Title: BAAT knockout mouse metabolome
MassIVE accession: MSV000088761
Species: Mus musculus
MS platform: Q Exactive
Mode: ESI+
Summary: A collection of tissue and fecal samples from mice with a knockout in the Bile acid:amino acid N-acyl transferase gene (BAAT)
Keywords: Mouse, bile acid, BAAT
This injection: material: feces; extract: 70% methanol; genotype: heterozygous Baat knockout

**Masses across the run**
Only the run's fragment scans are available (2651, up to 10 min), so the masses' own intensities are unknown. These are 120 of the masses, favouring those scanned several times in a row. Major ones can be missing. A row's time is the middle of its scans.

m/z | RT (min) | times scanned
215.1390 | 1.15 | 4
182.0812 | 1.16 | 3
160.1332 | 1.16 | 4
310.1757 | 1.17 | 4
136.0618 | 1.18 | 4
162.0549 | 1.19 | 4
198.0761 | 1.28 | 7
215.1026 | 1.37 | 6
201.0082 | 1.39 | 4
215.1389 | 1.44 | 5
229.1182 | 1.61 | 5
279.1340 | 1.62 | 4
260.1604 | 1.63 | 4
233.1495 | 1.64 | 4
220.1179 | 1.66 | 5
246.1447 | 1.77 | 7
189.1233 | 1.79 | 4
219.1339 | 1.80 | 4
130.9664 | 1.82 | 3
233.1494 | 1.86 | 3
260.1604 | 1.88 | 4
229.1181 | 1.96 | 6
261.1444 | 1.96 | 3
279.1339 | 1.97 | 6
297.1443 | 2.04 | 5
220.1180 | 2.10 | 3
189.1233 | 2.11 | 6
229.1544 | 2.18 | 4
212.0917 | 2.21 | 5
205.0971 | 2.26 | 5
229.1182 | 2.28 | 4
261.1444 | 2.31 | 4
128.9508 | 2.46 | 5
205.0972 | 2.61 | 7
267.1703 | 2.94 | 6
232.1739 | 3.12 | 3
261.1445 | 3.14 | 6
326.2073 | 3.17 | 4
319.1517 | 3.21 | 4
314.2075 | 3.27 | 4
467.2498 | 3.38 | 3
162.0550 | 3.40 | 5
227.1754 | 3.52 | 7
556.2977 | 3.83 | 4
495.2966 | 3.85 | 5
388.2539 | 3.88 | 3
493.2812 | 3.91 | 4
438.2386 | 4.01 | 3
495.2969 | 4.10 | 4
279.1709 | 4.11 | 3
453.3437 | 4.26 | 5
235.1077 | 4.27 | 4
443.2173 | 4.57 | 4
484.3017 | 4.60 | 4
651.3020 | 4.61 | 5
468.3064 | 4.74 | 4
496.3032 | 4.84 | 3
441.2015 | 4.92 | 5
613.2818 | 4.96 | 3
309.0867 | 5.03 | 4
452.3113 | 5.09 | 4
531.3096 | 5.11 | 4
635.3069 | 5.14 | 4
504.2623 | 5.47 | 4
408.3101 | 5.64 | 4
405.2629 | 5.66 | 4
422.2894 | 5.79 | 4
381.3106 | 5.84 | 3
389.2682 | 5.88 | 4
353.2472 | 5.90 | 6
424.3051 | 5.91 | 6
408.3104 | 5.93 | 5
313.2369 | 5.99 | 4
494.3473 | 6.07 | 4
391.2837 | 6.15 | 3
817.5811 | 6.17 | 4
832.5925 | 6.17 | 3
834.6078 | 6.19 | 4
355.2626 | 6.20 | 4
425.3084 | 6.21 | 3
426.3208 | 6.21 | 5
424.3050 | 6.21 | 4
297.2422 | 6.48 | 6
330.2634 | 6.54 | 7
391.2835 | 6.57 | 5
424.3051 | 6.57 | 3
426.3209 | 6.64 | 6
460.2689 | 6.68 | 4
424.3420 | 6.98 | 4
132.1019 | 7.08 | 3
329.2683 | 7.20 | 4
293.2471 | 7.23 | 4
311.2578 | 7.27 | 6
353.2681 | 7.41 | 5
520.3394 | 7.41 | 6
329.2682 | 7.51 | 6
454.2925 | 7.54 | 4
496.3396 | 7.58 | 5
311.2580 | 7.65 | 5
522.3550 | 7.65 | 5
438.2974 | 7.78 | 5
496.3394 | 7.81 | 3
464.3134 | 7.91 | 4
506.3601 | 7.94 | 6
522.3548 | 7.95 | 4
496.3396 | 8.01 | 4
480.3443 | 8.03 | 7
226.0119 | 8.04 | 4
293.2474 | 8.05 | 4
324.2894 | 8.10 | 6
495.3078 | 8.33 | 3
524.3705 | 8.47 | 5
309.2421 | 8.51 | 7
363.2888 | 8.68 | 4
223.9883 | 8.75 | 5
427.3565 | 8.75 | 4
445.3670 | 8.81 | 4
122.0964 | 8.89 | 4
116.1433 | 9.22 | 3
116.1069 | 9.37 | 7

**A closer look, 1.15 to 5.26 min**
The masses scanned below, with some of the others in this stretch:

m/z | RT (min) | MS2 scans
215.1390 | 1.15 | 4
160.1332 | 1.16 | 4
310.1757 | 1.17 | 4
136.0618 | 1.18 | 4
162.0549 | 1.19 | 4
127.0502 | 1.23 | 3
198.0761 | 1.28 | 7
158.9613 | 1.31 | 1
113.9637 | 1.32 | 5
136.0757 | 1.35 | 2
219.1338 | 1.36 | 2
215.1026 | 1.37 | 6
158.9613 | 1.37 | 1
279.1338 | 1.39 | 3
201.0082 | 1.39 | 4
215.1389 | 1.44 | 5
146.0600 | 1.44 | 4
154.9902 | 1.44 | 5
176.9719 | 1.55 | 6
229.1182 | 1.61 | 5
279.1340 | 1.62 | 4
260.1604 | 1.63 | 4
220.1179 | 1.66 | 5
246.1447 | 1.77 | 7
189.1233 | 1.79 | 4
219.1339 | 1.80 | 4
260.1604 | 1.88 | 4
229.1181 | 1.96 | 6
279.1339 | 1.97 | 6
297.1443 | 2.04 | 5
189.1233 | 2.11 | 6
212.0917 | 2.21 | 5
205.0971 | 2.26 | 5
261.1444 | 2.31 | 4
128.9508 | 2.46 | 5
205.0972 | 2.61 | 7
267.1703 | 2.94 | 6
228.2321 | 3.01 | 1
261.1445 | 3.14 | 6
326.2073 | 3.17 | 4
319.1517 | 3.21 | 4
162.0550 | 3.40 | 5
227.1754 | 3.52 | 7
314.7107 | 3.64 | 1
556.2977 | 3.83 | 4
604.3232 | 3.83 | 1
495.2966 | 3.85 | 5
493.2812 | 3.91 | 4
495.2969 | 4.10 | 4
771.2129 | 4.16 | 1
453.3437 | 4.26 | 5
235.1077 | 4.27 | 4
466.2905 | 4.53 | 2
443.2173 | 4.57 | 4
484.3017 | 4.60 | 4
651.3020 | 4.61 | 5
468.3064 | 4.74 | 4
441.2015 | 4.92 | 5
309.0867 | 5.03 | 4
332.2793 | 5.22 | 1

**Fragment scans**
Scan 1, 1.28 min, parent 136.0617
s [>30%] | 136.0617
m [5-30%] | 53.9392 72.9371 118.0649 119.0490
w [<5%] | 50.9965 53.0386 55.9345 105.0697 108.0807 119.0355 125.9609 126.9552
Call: Best ion formula, uncertain: C5H6N5+.

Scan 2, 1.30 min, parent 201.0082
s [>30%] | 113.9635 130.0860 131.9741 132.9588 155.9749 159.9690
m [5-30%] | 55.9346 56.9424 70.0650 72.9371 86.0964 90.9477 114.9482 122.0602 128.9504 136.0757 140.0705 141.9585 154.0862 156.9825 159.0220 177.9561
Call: Reads as inorganic or metal-containing ion. (p = 0.80)

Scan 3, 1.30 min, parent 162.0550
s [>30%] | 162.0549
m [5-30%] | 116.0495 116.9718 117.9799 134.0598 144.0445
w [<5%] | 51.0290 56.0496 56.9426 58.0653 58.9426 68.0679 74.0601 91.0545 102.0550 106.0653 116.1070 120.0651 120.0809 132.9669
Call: Ion C9H8NO2+, likely [M+H]+ of C9H7NO2; structure open.

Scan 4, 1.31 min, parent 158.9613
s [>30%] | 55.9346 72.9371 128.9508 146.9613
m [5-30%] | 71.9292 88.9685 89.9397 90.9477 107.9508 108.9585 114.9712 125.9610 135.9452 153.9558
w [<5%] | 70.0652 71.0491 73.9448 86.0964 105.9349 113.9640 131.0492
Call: Reads as salt cluster ion. (p = 0.80)

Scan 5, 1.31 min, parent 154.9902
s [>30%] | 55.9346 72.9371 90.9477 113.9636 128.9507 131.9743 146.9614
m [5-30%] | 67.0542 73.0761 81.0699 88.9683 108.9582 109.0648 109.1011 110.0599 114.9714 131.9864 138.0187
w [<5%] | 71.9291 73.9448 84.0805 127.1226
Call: Reads as inorganic or metal-containing ion. (p = 0.80)

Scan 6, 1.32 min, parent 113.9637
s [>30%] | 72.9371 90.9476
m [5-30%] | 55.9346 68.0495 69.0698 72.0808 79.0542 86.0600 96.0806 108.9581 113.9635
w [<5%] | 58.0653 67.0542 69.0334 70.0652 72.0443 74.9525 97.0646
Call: Likely iron adduct ion: FeC2H4NO+. (p = 0.97)

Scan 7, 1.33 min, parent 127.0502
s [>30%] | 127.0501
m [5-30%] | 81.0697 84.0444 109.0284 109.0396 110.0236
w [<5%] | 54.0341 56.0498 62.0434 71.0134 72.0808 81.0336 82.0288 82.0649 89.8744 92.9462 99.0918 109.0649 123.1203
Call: Likely Thymine, Cc1cnc(O)nc1O (C5H6N2O2, [M+H]+). (p = 0.88).
Peak assignments:
54.0341 = C3H4N+ (loss of C2H3NO2)
56.0498 = C3H6N+ (loss of C2HNO2)
71.0134 = C3H3O2+ (loss of C2H4N2)
82.0288 = C4H4NO+ (loss of CH3NO)
84.0444 = C4H6NO+ (loss of HNCO)
109.0396 = C5H5N2O+ (loss of H2O)
110.0236 = C5H4NO2+ (loss of NH3)
127.0501 = precursor
Ranked candidates for C5H6N2O2 [M+H]+:
0.88 Thymine, Cc1cnc(O)nc1O
0.12 not listed

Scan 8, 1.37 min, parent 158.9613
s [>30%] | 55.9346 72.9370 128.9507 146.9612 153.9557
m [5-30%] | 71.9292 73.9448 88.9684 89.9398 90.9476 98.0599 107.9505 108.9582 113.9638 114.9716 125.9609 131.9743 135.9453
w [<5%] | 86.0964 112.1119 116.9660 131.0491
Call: Reads as salt cluster ion. (p = 0.80)

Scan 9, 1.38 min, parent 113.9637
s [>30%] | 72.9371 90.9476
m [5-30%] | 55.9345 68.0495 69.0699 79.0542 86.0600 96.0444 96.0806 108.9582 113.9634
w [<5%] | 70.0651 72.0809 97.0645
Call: Likely iron adduct ion: FeC2H4NO+. (p = 0.97)

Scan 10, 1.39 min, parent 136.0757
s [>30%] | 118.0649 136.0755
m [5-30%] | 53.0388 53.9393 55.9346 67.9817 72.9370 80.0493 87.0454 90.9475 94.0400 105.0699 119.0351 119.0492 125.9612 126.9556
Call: The ion is C8H10NO+.

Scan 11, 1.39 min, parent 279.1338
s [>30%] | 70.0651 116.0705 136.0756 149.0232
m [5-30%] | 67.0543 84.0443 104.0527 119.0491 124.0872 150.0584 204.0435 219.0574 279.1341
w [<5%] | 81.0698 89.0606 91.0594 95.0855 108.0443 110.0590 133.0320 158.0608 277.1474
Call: Likely tyrosyl-proline, NC(Cc1ccc(O)cc1)C(=O)N1CCCC1C(=O)O or a close isomer (C14H18N2O4, [M+H]+). (p = 0.77). Likely class: Carboxylic acids and derivatives.
Peak assignments:
67.0543 = C5H7+
70.0651 = C4H8N+
84.0443 = C4H6NO+
95.0855 = C7H11+
108.0443 = C6H6NO+
116.0705 = C5H10NO2+
119.0491 = C8H7O+
136.0756 = C8H10NO+
149.0232 = C8H5O3+
279.1341 = precursor

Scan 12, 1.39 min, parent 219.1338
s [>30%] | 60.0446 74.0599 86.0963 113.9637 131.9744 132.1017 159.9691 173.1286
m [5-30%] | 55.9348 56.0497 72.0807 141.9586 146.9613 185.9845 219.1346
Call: Likely Serylleucine, CC(C)CC(NC(=O)C(N)CO)C(=O)O or a close isomer (C9H18N2O4, [M+H]+). (p = 0.71).
Peak assignments:
56.0497 = C3H6N+
60.0446 = C2H6NO+
72.0807 = C4H10N+
74.0599 = C3H8NO+
86.0963 = C5H12N+
132.1017 = C6H14NO2+ (loss of C3H5NO2)
173.1286 = C8H17N2O2+ (loss of CH2O2)
219.1346 = precursor
Ranked candidates for C9H18N2O4 [M+H]+:
0.47 Serylleucine, CC(C)CC(NC(=O)C(N)CO)C(=O)O
0.09 Ser-Ile, CCC(C)C(NC(=O)C(N)CO)C(=O)O
0.44 not listed

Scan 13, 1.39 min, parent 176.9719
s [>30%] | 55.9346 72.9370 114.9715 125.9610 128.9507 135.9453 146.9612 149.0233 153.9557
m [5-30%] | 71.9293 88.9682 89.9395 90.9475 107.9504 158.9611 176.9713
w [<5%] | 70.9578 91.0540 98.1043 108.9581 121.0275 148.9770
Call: Reads as inorganic or metal-containing ion. (p = 0.80)

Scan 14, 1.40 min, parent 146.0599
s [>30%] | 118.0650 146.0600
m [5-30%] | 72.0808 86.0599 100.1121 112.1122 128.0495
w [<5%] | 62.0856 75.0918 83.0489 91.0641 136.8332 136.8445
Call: The ion is C9H8NO+.

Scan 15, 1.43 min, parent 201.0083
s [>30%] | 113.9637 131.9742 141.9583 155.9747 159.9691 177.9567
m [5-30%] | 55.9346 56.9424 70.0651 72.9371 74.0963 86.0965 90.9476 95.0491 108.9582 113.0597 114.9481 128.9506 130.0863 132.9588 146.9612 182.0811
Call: Reads as inorganic or metal-containing ion. (p = 0.80)

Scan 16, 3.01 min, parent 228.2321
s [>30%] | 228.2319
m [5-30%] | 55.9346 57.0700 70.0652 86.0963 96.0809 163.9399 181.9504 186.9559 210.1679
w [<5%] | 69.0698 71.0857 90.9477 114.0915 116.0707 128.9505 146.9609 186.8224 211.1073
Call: Reads as inorganic or metal-containing ion. This scan alone may not settle the call. (p = 0.78)

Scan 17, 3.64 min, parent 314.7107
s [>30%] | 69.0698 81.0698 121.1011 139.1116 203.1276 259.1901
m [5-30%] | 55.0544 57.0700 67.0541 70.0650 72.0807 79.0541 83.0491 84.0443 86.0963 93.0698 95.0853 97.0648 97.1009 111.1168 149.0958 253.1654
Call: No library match. No formula scored well. By mass alone: 111.1168 C8H15+, 97.1009 C7H13+, 97.0648 C6H9O+, 95.0853 C7H11+, 93.0698 C7H9+, 86.0963 C5H12N+, 84.0443 C4H6NO+, 83.0491 C5H7O+, 81.0698 C6H9+, 79.0541 C6H7+, 72.0807 C4H10N+, 70.0650 C4H8N+, 69.0698 C5H9+, 67.0541 C5H7+, 57.0700 C4H9+, 55.0544 C4H7+. Often a marker: 86.0963 (leucine or isoleucine immonium); isomers are possible.

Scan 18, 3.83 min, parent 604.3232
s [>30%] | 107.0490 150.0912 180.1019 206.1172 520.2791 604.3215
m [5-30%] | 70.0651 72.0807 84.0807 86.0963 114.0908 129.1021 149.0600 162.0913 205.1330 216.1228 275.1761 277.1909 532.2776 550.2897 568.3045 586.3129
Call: Best ion formula, uncertain: C31H46N3O9+. (p = 0.59).
Peak assignments:
70.0651 = C4H8N+
72.0807 = C4H10N+
84.0807 = C5H10N+
86.0963 = C5H12N+
107.0490 = C7H7O+
114.0908 = C6H12NO+
129.1021 = C6H13N2O+
149.0600 = C9H9O2+
150.0912 = C9H12NO+
162.0913 = C10H12NO+
180.1019 = C10H14NO2+
205.1330 = C12H17N2O+
206.1172 = C12H16NO2+
216.1228 = C10H18NO4+
275.1761 = C16H23N2O2+
277.1909 = C16H25N2O2+
520.2791 = C30H38N3O5+
550.2897 = C31H40N3O6+ (loss of 3 H2O)
586.3129 = C31H44N3O8+ (loss of H2O)
604.3215 = precursor
Ranked candidates for C31H45N3O9 [M+H]+:
0.14 O=C(CCc1ccc(O)cc1)NCCCN(CCCCNCC(=O)C(O)C(O)C(O)CO)C(=O)CCc1ccc(O)cc1 (in silico)
0.86 not listed

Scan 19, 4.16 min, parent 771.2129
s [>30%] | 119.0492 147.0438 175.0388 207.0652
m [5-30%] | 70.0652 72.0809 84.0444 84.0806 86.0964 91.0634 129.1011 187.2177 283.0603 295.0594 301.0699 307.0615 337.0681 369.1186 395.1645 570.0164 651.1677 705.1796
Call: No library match. No formula scored well. By mass alone: 86.0964 C5H12N+, 84.0806 C5H10N+, 84.0444 C4H6NO+, 72.0809 C4H10N+, 70.0652 C4H8N+. Often a marker: 70.0652 (proline immonium); isomers are possible.

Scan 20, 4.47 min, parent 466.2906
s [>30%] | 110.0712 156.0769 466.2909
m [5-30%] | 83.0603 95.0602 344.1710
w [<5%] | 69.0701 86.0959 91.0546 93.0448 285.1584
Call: Best ion formula, uncertain: C24H40N3O6+. (p = 0.64).
Peak assignments:
69.0701 = C5H9+
83.0603 = C4H7N2+
93.0448 = C5H5N2+
95.0602 = C5H7N2+
110.0712 = C5H8N3+
156.0769 = C6H10N3O2+
466.2909 = precursor

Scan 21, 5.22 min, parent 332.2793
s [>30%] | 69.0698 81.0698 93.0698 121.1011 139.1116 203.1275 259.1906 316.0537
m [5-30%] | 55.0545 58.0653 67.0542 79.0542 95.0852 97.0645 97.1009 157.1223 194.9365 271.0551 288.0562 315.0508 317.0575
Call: The ion is C18H38NO4+. (p = 1.00).
Peak assignments:
55.0545 = C4H7+
67.0542 = C5H7+
69.0698 = C5H9+
79.0542 = C6H7+
81.0698 = C6H9+
93.0698 = C7H9+
95.0852 = C7H11+
97.0645 = C6H9O+
97.1009 = C7H13+
121.1011 = C9H13+
139.1116 = C9H15O+
157.1223 = C9H17O2+
203.1275 = C10H19O4+
259.1906 = C14H27O4+ (loss of C4H11N)

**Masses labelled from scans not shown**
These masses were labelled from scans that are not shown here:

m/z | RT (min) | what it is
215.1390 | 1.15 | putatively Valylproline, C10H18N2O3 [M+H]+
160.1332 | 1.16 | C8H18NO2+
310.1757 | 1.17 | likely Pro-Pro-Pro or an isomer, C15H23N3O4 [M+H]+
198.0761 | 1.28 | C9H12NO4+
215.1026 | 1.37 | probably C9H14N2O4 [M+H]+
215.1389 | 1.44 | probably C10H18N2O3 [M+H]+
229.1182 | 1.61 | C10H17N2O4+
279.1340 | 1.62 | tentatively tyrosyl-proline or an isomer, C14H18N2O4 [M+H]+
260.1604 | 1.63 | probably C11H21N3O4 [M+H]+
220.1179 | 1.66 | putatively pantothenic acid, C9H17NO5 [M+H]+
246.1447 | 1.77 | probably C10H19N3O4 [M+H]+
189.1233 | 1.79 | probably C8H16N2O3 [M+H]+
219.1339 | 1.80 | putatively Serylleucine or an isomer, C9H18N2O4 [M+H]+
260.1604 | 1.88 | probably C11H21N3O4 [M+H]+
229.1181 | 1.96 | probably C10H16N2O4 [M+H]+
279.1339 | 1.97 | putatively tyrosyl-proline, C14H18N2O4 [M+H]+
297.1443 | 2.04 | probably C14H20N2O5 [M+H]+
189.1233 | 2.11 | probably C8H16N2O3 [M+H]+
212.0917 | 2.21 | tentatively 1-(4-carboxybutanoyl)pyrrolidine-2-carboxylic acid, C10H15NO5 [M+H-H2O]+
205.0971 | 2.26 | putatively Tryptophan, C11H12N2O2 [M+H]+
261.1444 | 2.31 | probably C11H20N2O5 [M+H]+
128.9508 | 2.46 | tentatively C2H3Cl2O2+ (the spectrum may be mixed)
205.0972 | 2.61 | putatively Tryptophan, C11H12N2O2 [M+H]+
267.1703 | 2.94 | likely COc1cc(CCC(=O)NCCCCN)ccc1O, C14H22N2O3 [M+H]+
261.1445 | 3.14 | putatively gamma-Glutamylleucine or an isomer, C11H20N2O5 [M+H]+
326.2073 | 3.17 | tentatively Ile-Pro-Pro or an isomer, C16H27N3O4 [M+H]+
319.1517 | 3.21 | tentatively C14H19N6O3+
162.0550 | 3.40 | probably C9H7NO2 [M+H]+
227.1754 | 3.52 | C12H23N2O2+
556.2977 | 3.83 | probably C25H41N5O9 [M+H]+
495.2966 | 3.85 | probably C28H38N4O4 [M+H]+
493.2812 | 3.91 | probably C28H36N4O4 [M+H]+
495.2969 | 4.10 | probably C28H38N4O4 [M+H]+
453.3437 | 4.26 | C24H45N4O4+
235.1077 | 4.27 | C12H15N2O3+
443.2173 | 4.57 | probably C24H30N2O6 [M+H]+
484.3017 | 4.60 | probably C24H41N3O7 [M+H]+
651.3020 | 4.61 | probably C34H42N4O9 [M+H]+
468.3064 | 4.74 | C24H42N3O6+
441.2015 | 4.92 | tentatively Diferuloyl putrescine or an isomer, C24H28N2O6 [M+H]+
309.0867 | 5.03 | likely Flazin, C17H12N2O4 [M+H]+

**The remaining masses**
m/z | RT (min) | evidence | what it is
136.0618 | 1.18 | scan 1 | tentatively C5H6N5+
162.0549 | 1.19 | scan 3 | probably C9H7NO2 [M+H]+
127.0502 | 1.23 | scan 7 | likely Thymine, C5H6N2O2 [M+H]+
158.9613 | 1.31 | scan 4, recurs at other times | probably a salt cluster ion (perhaps background, or a peak's tail)
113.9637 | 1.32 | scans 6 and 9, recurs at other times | probably an iron adduct ion (perhaps background, or a peak's tail)
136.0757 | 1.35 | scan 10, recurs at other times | probably C8H10NO+ (perhaps background, or a peak's tail)
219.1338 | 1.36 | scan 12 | likely Serylleucine or an isomer, C9H18N2O4 [M+H]+
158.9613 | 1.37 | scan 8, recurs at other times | probably a salt cluster ion (perhaps background, or a peak's tail)
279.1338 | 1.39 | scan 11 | likely tyrosyl-proline or an isomer, C14H18N2O4 [M+H]+
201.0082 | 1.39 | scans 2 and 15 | probably an inorganic or metal-containing ion
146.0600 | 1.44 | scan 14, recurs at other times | probably C9H8NO+ (perhaps background, or a peak's tail)
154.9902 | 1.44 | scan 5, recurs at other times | probably an inorganic or metal-containing ion (perhaps background, or a peak's tail)
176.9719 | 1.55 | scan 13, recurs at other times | probably an inorganic or metal-containing ion (perhaps background, or a peak's tail)
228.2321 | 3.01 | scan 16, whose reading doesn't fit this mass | unlabelled
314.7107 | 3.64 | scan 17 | unlabelled
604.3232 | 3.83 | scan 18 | tentatively C31H46N3O9+
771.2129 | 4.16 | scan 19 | unlabelled
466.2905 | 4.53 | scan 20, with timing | probably [M+H-H2O]+ of the molecule that gives 484.3017 (C24H41N3O7)
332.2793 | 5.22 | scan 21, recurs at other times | C18H38NO4+ (perhaps background, or a peak's tail)

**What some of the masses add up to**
- At 4.60 min, 2 masses probably come from one molecule, C24H41N3O7: 484.3017 [M+H]+ and 466.2905 [M+H-H2O]+.